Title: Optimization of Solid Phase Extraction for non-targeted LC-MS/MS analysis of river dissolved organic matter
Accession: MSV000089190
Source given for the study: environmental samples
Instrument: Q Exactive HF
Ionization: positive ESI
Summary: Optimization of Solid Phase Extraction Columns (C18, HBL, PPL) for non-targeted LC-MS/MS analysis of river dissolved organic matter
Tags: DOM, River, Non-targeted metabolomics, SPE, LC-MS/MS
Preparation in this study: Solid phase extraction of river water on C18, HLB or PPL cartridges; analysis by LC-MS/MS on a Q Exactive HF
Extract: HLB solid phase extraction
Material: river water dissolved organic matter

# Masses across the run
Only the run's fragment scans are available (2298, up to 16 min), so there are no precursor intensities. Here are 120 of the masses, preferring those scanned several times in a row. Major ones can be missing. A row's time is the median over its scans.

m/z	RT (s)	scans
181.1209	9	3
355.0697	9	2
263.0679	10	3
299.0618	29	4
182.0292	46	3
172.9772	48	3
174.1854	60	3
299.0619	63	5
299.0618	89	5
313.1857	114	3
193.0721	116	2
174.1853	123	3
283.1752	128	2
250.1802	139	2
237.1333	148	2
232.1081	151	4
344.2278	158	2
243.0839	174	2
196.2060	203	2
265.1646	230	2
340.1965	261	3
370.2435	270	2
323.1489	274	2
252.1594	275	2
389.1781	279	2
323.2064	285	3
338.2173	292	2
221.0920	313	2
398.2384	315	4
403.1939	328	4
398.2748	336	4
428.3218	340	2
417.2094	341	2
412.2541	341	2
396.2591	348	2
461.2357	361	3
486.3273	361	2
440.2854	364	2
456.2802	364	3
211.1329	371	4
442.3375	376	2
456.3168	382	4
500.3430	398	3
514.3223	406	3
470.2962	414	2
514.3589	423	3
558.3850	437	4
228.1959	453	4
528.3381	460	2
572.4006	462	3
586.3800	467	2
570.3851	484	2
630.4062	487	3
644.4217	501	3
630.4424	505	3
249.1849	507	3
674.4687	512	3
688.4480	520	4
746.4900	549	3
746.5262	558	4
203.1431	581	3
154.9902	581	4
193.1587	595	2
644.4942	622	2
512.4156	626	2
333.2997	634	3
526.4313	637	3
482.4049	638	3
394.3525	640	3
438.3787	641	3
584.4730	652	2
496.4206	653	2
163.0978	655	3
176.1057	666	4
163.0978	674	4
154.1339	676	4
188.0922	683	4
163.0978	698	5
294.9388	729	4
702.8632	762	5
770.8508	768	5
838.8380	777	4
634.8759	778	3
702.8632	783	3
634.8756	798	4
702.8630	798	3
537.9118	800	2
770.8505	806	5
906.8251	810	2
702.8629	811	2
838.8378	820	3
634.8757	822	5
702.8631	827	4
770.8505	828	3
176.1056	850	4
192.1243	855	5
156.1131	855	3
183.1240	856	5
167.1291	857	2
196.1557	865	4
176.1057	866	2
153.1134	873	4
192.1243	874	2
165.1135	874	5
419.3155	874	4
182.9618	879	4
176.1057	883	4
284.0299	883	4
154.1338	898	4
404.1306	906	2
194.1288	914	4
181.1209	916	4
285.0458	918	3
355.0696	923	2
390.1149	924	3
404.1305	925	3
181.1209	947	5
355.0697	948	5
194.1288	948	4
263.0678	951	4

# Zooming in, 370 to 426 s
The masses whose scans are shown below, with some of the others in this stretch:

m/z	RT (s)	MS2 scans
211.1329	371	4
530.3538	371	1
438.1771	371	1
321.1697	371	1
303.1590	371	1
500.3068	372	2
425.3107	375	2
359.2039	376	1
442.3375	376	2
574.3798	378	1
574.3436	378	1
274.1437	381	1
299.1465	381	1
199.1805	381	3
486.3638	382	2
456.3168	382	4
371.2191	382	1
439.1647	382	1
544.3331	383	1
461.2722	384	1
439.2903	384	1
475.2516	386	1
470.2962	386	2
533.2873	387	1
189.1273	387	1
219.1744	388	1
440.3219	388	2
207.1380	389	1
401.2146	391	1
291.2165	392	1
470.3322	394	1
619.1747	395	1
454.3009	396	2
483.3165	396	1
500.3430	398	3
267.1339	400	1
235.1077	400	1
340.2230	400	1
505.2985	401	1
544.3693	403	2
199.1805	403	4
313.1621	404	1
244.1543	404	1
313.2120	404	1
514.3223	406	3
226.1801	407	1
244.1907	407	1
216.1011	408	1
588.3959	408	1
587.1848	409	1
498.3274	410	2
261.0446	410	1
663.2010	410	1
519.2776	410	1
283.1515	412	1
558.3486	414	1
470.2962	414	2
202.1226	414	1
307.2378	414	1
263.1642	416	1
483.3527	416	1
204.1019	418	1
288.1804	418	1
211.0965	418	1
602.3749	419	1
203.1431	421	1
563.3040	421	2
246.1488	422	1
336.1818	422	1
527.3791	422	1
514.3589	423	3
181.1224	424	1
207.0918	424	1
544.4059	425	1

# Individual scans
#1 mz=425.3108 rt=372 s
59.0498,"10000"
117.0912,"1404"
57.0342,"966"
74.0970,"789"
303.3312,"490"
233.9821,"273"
C21H44O8, seen as [M+H]+; assigned to PPG (7), CC(O)COC(C)COC(C)COC(C)COC(C)COC(C)COC(C)CO. Confidence 0.96. Likely class: Organooxygen compounds.
Candidates for C21H44O8 [M+H]+, with the chance of each: PPG (7), CC(O)COC(C)COC(C)COC(C)COC(C)COC(C)COC(C)CO, p=96%; none of these, p=4%
Assigned peaks: 57.0342 = C3H5O+; 59.0498 = C3H7O+; 117.0912 = C6H13O2+

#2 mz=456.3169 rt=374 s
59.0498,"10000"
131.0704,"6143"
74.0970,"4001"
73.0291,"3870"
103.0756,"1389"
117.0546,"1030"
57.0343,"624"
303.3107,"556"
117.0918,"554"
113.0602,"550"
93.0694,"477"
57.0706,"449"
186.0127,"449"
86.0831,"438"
Ion formula C21H46NO9+; adduct and structure open. Confidence 0.97.
Assigned peaks: 57.0343 = C3H5O+; 57.0706 = C4H9+; 59.0498 = C3H7O+; 73.0291 = C3H5O2+; 93.0694 = C7H9+; 103.0756 = C5H11O2+; 113.0602 = C6H9O2+; 117.0546 = C5H9O3+; 117.0918 = C6H13O2+; 131.0704 = C6H11O3+

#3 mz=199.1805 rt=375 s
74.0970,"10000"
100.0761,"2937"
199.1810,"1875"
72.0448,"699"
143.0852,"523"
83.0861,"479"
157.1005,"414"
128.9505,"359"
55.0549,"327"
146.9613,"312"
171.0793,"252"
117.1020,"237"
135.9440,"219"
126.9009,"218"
Ion C11H23N2O+, likely [M+H]+ of C11H22N2O; structure open. Confidence 0.94. Likely class: Organic carbonic acids and derivatives.
Candidates for C11H22N2O [M+H]+, with the chance of each: 3-cyclohexyl-1,1-diethylurea, CCN(CC)C(=O)NC1CCCCC1, p=20%; none of these, p=80%
Assigned peaks: 72.0448 = C3H6NO+ (loss of C8H17N); 74.0970 = C4H12N+ (loss of C7H11NO); 83.0861 = C6H11+ (loss of C5H12N2O); 100.0761 = C5H10NO+ (loss of C6H13N); 199.1810 = C11H23N2O+ precursor

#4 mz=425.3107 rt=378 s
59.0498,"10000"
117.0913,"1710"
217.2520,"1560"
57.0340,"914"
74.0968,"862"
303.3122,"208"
C21H44O8, seen as [M+H]+; assigned to PPG (7), CC(O)COC(C)COC(C)COC(C)COC(C)COC(C)COC(C)CO. Confidence 0.95. Likely class: Organooxygen compounds.
Candidates for C21H44O8 [M+H]+, with the chance of each: PPG (7), CC(O)COC(C)COC(C)COC(C)COC(C)COC(C)COC(C)CO, p=95%; none of these, p=5%
Assigned peaks: 57.0340 = C3H5O+; 59.0498 = C3H7O+; 117.0913 = C6H13O2+

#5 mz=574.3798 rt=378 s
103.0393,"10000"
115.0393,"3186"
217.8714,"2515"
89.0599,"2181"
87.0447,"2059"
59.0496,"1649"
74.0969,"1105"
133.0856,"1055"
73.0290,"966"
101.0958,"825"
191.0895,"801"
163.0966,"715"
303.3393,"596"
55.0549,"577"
Ion C26H56NO12+, likely [M+NH4]+ of C26H52O12; structure open. Confidence 0.93. Likely class: Carboxylic acids and derivatives.
Assigned peaks: 55.0549 = C4H7+; 59.0496 = C3H7O+; 73.0290 = C3H5O2+; 87.0447 = C4H7O2+; 89.0599 = C4H9O2+; 101.0958 = C6H13O+; 103.0393 = C4H7O3+; 115.0393 = C5H7O3+; 133.0856 = C6H13O3+; 163.0966 = C7H15O4+

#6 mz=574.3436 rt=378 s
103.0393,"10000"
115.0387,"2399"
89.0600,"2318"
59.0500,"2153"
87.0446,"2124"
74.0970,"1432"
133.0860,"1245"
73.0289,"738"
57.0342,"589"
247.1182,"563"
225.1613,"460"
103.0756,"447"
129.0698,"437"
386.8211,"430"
Ion C25H52NO13+, likely [M+NH4]+ of C25H48O13; structure open. Confidence 0.97.
Assigned peaks: 57.0342 = C3H5O+; 59.0500 = C3H7O+; 73.0289 = C3H5O2+; 87.0446 = C4H7O2+; 89.0600 = C4H9O2+; 103.0393 = C4H7O3+; 103.0756 = C5H11O2+; 115.0387 = C5H7O3+; 129.0698 = C10H9+; 133.0860 = C6H13O3+; 247.1182 = C11H19O6+

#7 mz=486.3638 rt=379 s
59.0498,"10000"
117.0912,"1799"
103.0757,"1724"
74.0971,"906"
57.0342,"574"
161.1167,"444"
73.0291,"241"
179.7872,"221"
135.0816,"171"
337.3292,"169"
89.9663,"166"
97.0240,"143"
Ion C23H52NO9+, likely [M+NH4]+ of C23H48O9; structure open. Confidence 0.96. Likely class: Organooxygen compounds.
Candidates for C23H48O9 [M+NH4]+, with the chance of each: CC(O)COC(C)COC(C)COC(C)COC(C)COC(C)COC(C)COCCO (in silico), p=9%; CC(CO)OCC(C)OCC(C)OCC(C)OCC(C)OCC(C)OCC(C)OCCO (in silico), p=3%; none of these, p=88%
Assigned peaks: 57.0342 = C3H5O+; 59.0498 = C3H7O+; 103.0757 = C5H11O2+; 117.0912 = C6H13O2+; 161.1167 = C8H17O3+

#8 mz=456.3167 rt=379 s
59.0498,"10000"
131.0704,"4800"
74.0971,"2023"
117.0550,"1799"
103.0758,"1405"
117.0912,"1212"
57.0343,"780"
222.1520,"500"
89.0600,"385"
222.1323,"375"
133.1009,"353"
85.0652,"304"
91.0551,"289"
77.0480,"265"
Ion formula C21H46NO9+; adduct and structure open. Confidence 0.97.
Assigned peaks: 57.0343 = C3H5O+; 59.0498 = C3H7O+; 103.0758 = C5H11O2+; 117.0550 = C5H9O3+; 117.0912 = C6H13O2+; 131.0704 = C6H11O3+

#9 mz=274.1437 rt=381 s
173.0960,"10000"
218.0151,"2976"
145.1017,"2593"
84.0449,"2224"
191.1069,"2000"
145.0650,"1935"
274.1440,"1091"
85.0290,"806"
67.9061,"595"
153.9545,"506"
Ion formula C16H20NO3+; adduct and structure open. Confidence 0.98.
Assigned peaks: 84.0449 = C4H6NO+ (loss of C12H14O2); 85.0290 = C4H5O2+ (loss of C12H15NO); 145.0650 = C10H9O+ (loss of C6H11NO2); 145.1017 = C11H13+ (loss of C5H7NO3); 173.0960 = C12H13O+ (loss of C4H7NO2); 191.1069 = C12H15O2+ (loss of C4H5NO); 274.1440 = C16H20NO3+ precursor

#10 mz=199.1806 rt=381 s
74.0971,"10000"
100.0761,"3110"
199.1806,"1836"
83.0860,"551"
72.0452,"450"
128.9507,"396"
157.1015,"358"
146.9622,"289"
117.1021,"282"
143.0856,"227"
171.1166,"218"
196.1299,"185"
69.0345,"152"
Ion C11H23N2O+, likely [M+H]+ of C11H22N2O; structure open. Confidence 0.95. Likely class: Organic carbonic acids and derivatives.
Candidates for C11H22N2O [M+H]+, with the chance of each: 3-cyclohexyl-1,1-diethylurea, CCN(CC)C(=O)NC1CCCCC1, p=20%; none of these, p=80%
Assigned peaks: 72.0452 = C3H6NO+ (loss of C8H17N); 74.0971 = C4H12N+ (loss of C7H11NO); 83.0860 = C6H11+ (loss of C5H12N2O); 100.0761 = C5H10NO+ (loss of C6H13N); 199.1806 = C11H23N2O+ precursor

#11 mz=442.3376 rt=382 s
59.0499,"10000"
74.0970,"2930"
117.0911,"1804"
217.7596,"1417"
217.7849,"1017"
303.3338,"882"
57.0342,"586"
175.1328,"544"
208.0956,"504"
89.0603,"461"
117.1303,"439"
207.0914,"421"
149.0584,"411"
Appears at about the same time as scan 1, and together they fit one molecule, C21H44O8, as [M+H]+ there and [M+NH4]+ here. That would make the ion C21H48NO8+.
Assigned peaks: 57.0342 = C3H5O+; 59.0499 = C3H7O+; 89.0603 = C4H9O2+; 117.0911 = C6H13O2+; 175.1328 = C9H19O3+

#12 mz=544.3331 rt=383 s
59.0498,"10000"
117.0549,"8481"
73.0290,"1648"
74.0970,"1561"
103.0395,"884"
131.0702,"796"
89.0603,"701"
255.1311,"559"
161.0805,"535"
Ion C24H50NO12+, likely [M+NH4]+ of C24H46O12; structure open. Confidence 0.96. Likely class: Carboxylic acids and derivatives.
Candidates for C24H46O12 [M+NH4]+, with the chance of each: COC(=O)COCCOCCOCCOCCOCCOCCOCCOCCC(=O)OC(C)(C)C, p=18%; CCOC(=O)CCOCCOCCOCCOCCOCCOCCOCCOCCC(=O)OCC, p=6%; CC(C)(C)OC(=O)CCOCCOCCOCCOCCOCCOCCOCCOCCC(=O)O, p=5%; COC(=O)CCOCCOCCOCCOCCOCCOCCOCCOCC(=O)OC(C)(C)C, p=4%; none of these, p=67%
Assigned peaks: 59.0498 = C3H7O+; 73.0290 = C3H5O2+; 89.0603 = C4H9O2+; 103.0395 = C4H7O3+; 117.0549 = C5H9O3+; 131.0702 = C6H11O3+; 161.0805 = C7H13O4+

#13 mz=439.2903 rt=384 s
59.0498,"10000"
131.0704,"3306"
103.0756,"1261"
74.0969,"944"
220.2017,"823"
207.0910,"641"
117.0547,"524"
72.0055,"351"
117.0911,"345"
Ion C21H43O9+, likely [M+H]+ of C21H42O9; structure open. Confidence 0.95. Likely class: Organooxygen compounds.
Candidates for C21H42O9 [M+H]+, with the chance of each: CC(O)COC(C)COC(C)COC(C)COC(C)COC(C)COC(C)C(=O)O (in silico), p=17%; CC(O)COC(C)COC(C)COC(C)COC(C)COC(C)COCCC(=O)O, p=8%; none of these, p=75%
Assigned peaks: 59.0498 = C3H7O+; 103.0756 = C5H11O2+; 117.0547 = C5H9O3+; 131.0704 = C6H11O3+

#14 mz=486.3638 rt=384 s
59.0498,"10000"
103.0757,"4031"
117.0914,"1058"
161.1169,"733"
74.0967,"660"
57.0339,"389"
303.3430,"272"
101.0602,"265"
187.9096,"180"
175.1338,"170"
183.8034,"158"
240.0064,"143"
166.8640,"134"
Ion C23H52NO9+, likely [M+NH4]+ of C23H48O9; structure open. Confidence 0.97. Likely class: Organooxygen compounds.
Candidates for C23H48O9 [M+NH4]+, with the chance of each: CC(O)COC(C)COC(C)COC(C)COC(C)COC(C)COC(C)COCCO (in silico), p=9%; CC(CO)OCC(C)OCC(C)OCC(C)OCC(C)OCC(C)OCC(C)OCCO (in silico), p=3%; none of these, p=88%
Assigned peaks: 59.0498 = C3H7O+; 103.0757 = C5H11O2+; 117.0914 = C6H13O2+; 161.1169 = C8H17O3+

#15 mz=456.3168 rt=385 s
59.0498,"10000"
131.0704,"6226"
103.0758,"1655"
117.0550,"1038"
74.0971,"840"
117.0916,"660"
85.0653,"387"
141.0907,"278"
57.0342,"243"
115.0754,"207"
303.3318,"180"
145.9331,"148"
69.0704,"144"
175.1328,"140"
Appears at about the same time as scan 13, and the two masses fit one molecule, C21H42O9, as [M+H]+ there and [M+NH4]+ here. That would make the ion C21H46NO9+.
Candidates for C21H42O9 [M+NH4]+, with the chance of each: CC(O)COC(C)COC(C)COC(C)COC(C)COC(C)COC(C)C(=O)O (in silico), p=6%; CC(O)COC(C)COC(C)COC(C)COC(C)COC(C)COCCC(=O)O, p=4%; none of these, p=90%
Assigned peaks: 59.0498 = C3H7O+; 103.0758 = C5H11O2+; 117.0550 = C5H9O3+; 117.0916 = C6H13O2+; 131.0704 = C6H11O3+

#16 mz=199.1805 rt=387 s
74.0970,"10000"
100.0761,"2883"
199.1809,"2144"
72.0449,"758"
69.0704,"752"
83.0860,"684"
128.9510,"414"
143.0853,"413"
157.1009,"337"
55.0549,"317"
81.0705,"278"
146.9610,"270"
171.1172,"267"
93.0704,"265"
Ion C11H23N2O+, likely [M+H]+ of C11H22N2O; structure open. Confidence 0.94. Likely class: Organic carbonic acids and derivatives.
Candidates for C11H22N2O [M+H]+, with the chance of each: 3-cyclohexyl-1,1-diethylurea, CCN(CC)C(=O)NC1CCCCC1, p=20%; none of these, p=80%
Assigned peaks: 69.0704 = C5H9+ (loss of C6H14N2O); 72.0449 = C3H6NO+ (loss of C8H17N); 74.0970 = C4H12N+ (loss of C7H11NO); 83.0860 = C6H11+ (loss of C5H12N2O); 100.0761 = C5H10NO+ (loss of C6H13N); 199.1809 = C11H23N2O+ precursor

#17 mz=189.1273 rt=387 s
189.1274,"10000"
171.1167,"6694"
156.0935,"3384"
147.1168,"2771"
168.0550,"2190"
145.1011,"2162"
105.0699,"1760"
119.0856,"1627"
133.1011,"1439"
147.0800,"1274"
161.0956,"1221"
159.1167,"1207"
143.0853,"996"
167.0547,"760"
Ion formula C13H17O+; adduct and structure open. Confidence 1.00.
Assigned peaks: 105.0699 = C8H9+ (loss of C5H8O); 119.0856 = C9H11+ (loss of C4H6O); 133.1011 = C10H13+ (loss of C3H4O); 143.0853 = C11H11+ (loss of C2H6O); 145.1011 = C11H13+ (loss of C2H4O); 147.0800 = C10H11O+ (loss of C3H6); 147.1168 = C11H15+ (loss of C2H2O); 156.0935 = C12H12+•; 159.1167 = C12H15+ (loss of CH2O); 161.0956 = C11H13O+ (loss of C2H4); 171.1167 = C13H15+ (loss of H2O); 189.1274 = C13H17O+ precursor

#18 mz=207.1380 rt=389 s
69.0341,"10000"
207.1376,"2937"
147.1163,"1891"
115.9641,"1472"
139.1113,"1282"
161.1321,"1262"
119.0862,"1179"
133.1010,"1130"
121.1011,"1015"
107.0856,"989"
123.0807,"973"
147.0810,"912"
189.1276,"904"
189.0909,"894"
Ion C13H19O2+, likely [M+H]+ of C13H18O2; structure open. Confidence 0.83.
Candidates for C13H18O2 [M+H]+, with the chance of each: alpha-3-Oxo-damascone, CC=CC(=O)C1C(C)=CC(=O)CC1(C)C, p=26%; CC=CC(=O)C1C(C)(C)CC=C2OC21C, p=4%; CC=CC(=O)C12OC(C=C1C)CC2(C)C, p=3%; none of these, p=67%
Assigned peaks: 69.0341 = C4H5O+ (loss of C9H14O); 107.0856 = C8H11+ (loss of C5H8O2); 119.0862 = C9H11+ (loss of C4H8O2); 121.1011 = C9H13+ (loss of C4H6O2); 123.0807 = C8H11O+ (loss of C5H8O); 133.1010 = C10H13+ (loss of C3H6O2); 139.1113 = C9H15O+ (loss of C4H4O); 147.0810 = C10H11O+ (loss of C3H8O); 147.1163 = C11H15+ (loss of C2H4O2); 161.1321 = C12H17+ (loss of CH2O2); 189.1276 = C13H17O+ (loss of H2O); 207.1376 = C13H19O2+ precursor

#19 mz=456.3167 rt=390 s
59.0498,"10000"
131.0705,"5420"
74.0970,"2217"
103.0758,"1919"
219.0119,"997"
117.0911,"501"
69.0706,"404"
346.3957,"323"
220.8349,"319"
Elutes with scan 13, and the two masses fit one molecule, C21H42O9, as [M+H]+ there and [M+NH4]+ here. So this ion is probably C21H46NO9+.
Assigned peaks: 59.0498 = C3H7O+; 69.0706 = C5H9+; 103.0758 = C5H11O2+; 117.0911 = C6H13O2+; 131.0705 = C6H11O3+

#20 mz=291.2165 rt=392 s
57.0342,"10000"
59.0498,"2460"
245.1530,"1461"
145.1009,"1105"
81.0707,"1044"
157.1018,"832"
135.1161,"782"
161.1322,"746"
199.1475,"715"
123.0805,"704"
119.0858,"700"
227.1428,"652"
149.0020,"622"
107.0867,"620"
Ion C15H31O5+, likely [M+H]+ of C15H30O5; structure open. Confidence 0.87.
Candidates for C15H30O5 [M+H]+, with the chance of each: C=CCOCC(C)OCC(C)OCC(C)OCC(C)O, p=31%; none of these, p=69%
Assigned peaks: 57.0342 = C3H5O+; 59.0498 = C3H7O+; 81.0707 = C6H9+; 119.0858 = C9H11+; 123.0805 = C8H11O+; 135.1161 = C10H15+; 145.1009 = C11H13+; 157.1018 = C12H13+; 161.1322 = C12H17+

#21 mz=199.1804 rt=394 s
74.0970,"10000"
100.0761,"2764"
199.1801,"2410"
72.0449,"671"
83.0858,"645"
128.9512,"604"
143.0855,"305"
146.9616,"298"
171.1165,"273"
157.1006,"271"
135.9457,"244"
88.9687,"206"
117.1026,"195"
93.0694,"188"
Ion C11H23N2O+, likely [M+H]+ of C11H22N2O; structure open. Confidence 0.94. Likely class: Organic carbonic acids and derivatives.
Candidates for C11H22N2O [M+H]+, with the chance of each: 3-cyclohexyl-1,1-diethylurea, CCN(CC)C(=O)NC1CCCCC1, p=20%; none of these, p=80%
Assigned peaks: 72.0449 = C3H6NO+ (loss of C8H17N); 74.0970 = C4H12N+ (loss of C7H11NO); 83.0858 = C6H11+ (loss of C5H12N2O); 100.0761 = C5H10NO+ (loss of C6H13N); 199.1801 = C11H23N2O+ precursor

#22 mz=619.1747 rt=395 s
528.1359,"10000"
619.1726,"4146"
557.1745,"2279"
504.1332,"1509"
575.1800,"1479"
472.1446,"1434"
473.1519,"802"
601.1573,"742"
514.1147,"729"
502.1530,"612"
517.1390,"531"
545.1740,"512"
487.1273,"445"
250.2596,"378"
Ranked ion formulas (unconfirmed): C32H31N2O9S+ 0.25. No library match.

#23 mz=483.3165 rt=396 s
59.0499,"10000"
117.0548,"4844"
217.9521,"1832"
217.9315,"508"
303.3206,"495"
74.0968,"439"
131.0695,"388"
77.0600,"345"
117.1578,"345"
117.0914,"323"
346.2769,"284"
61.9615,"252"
Best ion formula, uncertain: C23H47O10+. Confidence 0.57.
Candidates for C23H46O10 [M+H]+, with the chance of each: CC(CO)OCC(C)OCC(C)OCC(C)OCC(C)OCC(C)OCC(C)OCC(=O)O (in silico), p=9%; CC(O)COC(C)COC(C)COC(C)COC(C)COC(C)COC(C)COCC(=O)O (in silico), p=3%; none of these, p=88%
Assigned peaks: 59.0499 = C3H7O+; 117.0548 = C5H9O3+

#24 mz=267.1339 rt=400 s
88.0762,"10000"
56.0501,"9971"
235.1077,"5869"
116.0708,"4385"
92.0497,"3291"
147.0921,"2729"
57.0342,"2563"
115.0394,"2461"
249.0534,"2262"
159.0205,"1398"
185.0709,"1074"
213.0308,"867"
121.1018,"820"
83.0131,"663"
Ion C13H19N2O4+, likely [M+H]+ of C13H18N2O4; structure open. Confidence 0.86.
Assigned peaks: 56.0501 = C3H6N+; 57.0342 = C3H5O+; 83.0131 = C4H3O2+ (loss of C9H16N2O2); 88.0762 = C4H10NO+ (loss of C9H9NO3); 92.0497 = C6H6N+ (loss of C7H13NO4); 115.0394 = C5H7O3+ (loss of C8H12N2O); 116.0708 = C5H10NO2+ (loss of C8H9NO2); 121.1018 = C9H13+ (loss of C4H6N2O4); 147.0921 = C9H11N2+ (loss of C4H8O4); 185.0709 = C11H9N2O+; 235.1077 = C12H15N2O3+ (loss of CH4O)

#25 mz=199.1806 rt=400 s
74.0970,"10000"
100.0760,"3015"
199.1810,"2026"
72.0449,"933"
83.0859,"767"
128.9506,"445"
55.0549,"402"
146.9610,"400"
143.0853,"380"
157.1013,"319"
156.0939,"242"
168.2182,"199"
Ion C11H23N2O+, likely [M+H]+ of C11H22N2O; structure open. Confidence 0.95. Likely class: Organic carbonic acids and derivatives.
Candidates for C11H22N2O [M+H]+, with the chance of each: 3-cyclohexyl-1,1-diethylurea, CCN(CC)C(=O)NC1CCCCC1, p=20%; none of these, p=80%
Assigned peaks: 55.0549 = C4H7+ (loss of C7H16N2O); 72.0449 = C3H6NO+ (loss of C8H17N); 74.0970 = C4H12N+ (loss of C7H11NO); 83.0859 = C6H11+ (loss of C5H12N2O); 100.0760 = C5H10NO+ (loss of C6H13N); 199.1810 = C11H23N2O+ precursor

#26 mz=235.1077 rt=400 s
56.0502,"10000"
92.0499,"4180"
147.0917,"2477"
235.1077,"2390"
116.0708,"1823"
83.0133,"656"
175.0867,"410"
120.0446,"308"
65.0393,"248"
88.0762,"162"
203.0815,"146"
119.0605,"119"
Ion formula C12H15N2O3+; adduct and structure open. Confidence 0.99.
Assigned peaks: 56.0502 = C3H6N+ (loss of C9H9NO3); 83.0133 = C4H3O2+ (loss of C8H12N2O); 92.0499 = C6H6N+ (loss of C6H9NO3); 116.0708 = C5H10NO2+ (loss of C7H5NO); 147.0917 = C9H11N2+ (loss of C3H4O3); 175.0867 = C10H11N2O+ (loss of C2H4O2); 235.1077 = C12H15N2O3+ precursor

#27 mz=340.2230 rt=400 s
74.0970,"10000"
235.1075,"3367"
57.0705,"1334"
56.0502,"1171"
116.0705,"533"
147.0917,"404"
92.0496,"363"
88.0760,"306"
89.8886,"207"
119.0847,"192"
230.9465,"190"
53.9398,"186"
Small ions: 116.0705 C5H10NO2+, 74.0970 C4H12N+. Ranked ion formulas (unconfirmed): C17H30N3O4+ 0.46. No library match.

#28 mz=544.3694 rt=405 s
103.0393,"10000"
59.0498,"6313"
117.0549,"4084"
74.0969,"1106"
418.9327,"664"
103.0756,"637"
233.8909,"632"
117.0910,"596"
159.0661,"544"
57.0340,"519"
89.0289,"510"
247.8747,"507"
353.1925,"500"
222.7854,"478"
Best ion formula, uncertain: C25H54NO11+. Confidence 0.66.
Assigned peaks: 57.0340 = C3H5O+; 59.0498 = C3H7O+; 103.0393 = C4H7O3+; 103.0756 = C5H11O2+; 117.0549 = C5H9O3+; 117.0910 = C6H13O2+; 159.0661 = C7H11O4+

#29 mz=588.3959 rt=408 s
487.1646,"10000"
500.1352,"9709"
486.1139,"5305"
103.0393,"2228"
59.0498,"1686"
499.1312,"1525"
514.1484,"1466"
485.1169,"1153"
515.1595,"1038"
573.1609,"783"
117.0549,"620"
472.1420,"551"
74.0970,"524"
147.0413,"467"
Ion formula C27H58NO12+; adduct and structure open. This scan alone may not settle the call.

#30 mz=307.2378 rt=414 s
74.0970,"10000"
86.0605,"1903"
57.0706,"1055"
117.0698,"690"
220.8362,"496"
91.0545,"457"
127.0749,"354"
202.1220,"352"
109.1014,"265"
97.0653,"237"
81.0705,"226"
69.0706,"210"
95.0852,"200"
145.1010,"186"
Best ion formula, uncertain: C18H31N2O2+. Confidence 0.54.
Assigned peaks: 57.0706 = C4H9+; 74.0970 = C4H12N+; 86.0605 = C4H8NO+; 91.0545 = C7H7+; 117.0698 = C9H9+ (loss of C9H22N2O2)

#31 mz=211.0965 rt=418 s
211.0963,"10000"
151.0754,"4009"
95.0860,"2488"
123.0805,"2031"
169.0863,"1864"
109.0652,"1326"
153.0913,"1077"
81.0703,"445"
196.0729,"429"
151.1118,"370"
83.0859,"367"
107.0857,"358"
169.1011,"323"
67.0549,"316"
Ion C11H15O4+, likely [M+H]+ of C11H14O4; structure open. Confidence 0.75.
Assigned peaks: 67.0549 = C5H7+ (loss of C6H8O4); 81.0703 = C6H9+ (loss of C5H6O4); 83.0859 = C6H11+ (loss of C5H4O4); 95.0860 = C7H11+ (loss of C4H4O4); 107.0857 = C8H11+ (loss of C3H4O4); 109.0652 = C7H9O+ (loss of C4H6O3); 123.0805 = C8H11O+ (loss of C3H4O3); 151.0754 = C9H11O2+ (loss of C2H4O2); 153.0913 = C9H13O2+ (loss of C2H2O2); 169.0863 = C9H13O3+ (loss of C2H2O); 196.0729 = C10H12O4+•; 211.0963 = C11H15O4+ precursor

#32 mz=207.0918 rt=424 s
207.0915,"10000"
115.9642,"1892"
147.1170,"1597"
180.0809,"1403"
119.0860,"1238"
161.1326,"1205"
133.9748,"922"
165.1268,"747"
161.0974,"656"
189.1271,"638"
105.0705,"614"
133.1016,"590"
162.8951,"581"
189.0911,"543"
Ion formula C14H11N2+; adduct and structure open. This scan alone may not settle the call.

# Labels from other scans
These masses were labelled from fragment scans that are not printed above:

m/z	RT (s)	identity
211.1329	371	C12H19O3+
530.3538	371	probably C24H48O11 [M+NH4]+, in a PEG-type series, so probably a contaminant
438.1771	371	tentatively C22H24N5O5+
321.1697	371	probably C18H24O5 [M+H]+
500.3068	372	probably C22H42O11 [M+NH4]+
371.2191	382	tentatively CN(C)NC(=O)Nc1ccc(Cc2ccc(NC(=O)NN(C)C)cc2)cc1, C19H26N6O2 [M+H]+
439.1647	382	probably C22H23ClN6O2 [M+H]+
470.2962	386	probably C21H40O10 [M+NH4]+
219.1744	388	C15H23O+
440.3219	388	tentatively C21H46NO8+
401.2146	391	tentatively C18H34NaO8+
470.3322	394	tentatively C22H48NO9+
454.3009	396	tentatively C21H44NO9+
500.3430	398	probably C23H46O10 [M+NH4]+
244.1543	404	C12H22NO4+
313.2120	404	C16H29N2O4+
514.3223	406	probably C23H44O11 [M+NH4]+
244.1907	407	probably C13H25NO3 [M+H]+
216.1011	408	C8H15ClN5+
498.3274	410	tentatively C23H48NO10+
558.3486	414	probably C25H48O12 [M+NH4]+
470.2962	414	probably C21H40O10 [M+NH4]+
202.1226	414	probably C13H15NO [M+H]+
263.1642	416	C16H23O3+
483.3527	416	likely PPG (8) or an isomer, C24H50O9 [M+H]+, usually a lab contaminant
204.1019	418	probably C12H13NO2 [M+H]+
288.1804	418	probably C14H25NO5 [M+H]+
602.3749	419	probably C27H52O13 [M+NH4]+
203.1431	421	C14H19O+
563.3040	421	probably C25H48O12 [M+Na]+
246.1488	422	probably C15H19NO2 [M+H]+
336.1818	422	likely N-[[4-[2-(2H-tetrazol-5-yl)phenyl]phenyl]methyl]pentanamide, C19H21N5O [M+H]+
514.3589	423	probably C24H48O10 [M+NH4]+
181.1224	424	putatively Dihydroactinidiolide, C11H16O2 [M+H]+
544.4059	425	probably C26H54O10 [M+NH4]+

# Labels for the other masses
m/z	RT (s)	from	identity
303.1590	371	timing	probably [M+H-H2O]+ of the molecule that gives 321.1697 (C18H24O5)
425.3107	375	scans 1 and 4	PPG (7), C21H44O8 [M+H]+, usually a lab contaminant
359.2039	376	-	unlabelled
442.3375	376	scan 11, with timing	probably [M+NH4]+ of the molecule that gives 425.3107 (PPG (7)), usually a lab contaminant
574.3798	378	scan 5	probably C26H52O12 [M+NH4]+, in a PEG-type series, so probably a contaminant
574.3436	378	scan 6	probably C25H48O13 [M+NH4]+
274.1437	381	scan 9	C16H20NO3+
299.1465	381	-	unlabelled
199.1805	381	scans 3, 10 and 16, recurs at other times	probably C11H22N2O [M+H]+ (perhaps background, or a peak's tail)
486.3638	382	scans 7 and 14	probably C23H48O9 [M+NH4]+
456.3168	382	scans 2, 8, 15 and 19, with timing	probably [M+NH4]+ of the molecule that gives 439.2903 (C21H42O9)
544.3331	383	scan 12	probably C24H46O12 [M+NH4]+
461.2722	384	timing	probably [M+Na]+ of the molecule that gives 439.2903 (C21H42O9)
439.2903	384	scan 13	probably C21H42O9 [M+H]+
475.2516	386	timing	probably [M+Na]+ of the molecule that gives 470.2962 (C21H40O10)
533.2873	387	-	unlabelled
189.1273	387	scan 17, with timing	probably [M+H-H2O]+ of the molecule that gives 207.1380 (C13H18O2)
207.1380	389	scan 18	probably C13H18O2 [M+H]+
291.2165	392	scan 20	probably C15H30O5 [M+H]+
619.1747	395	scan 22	unlabelled
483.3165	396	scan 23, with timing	probably [M+H]+ of the molecule that gives 500.3430 (C23H46O10)
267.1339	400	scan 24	probably C13H18N2O4 [M+H]+
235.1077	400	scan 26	C12H15N2O3+
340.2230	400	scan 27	unlabelled
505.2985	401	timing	probably [M+Na]+ of the molecule that gives 500.3430 (C23H46O10)
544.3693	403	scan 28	tentatively C25H54NO11+
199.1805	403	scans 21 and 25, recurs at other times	probably C11H22N2O [M+H]+ (perhaps background, or a peak's tail)
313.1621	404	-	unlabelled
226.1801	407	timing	probably [M+H-H2O]+ of the molecule that gives 244.1907 (C13H25NO3)
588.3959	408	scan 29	probably C27H58NO12+
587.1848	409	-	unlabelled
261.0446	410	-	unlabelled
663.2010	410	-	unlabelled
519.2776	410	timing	probably [M+Na]+ of the molecule that gives 514.3223 (C23H44O11)
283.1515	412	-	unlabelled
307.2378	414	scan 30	tentatively C18H31N2O2+
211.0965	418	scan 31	probably C11H14O4 [M+H]+
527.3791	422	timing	probably [M+H]+ of the molecule that gives 544.4059 (C26H54O10)
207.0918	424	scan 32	probably C14H11N2+

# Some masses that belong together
- At 371 s, 2 masses probably come from one molecule, C18H24O5: 321.1697 [M+H]+ and 303.1590 [M+H-H2O]+.
- At 375 s, 2 masses probably come from one molecule, PPG (7) (C21H44O8), usually a lab contaminant: 425.3107 [M+H]+ and 442.3375 [M+NH4]+.
- At 384 s, 3 masses probably come from one molecule, C21H42O9: 439.2903 [M+H]+, 461.2722 [M+Na]+ and 456.3168 [M+NH4]+.
- At 386 s, 2 masses probably come from one molecule, C21H40O10: 470.2962 [M+NH4]+ and 475.2516 [M+Na]+.
- At 389 s, 2 masses probably come from one molecule, C13H18O2: 207.1380 [M+H]+ and 189.1273 [M+H-H2O]+.
- At 398 s, 3 masses probably come from one molecule, C23H46O10: 500.3430 [M+NH4]+, 483.3165 [M+H]+ and 505.2985 [M+Na]+.
- At 406 s, 2 masses probably come from one molecule, C23H44O11: 514.3223 [M+NH4]+ and 519.2776 [M+Na]+.
- At 407 s, 2 masses probably come from one molecule, C13H25NO3: 244.1907 [M+H]+ and 226.1801 [M+H-H2O]+.
- At 425 s, 2 masses probably come from one molecule, C26H54O10: 544.4059 [M+NH4]+ and 527.3791 [M+H]+.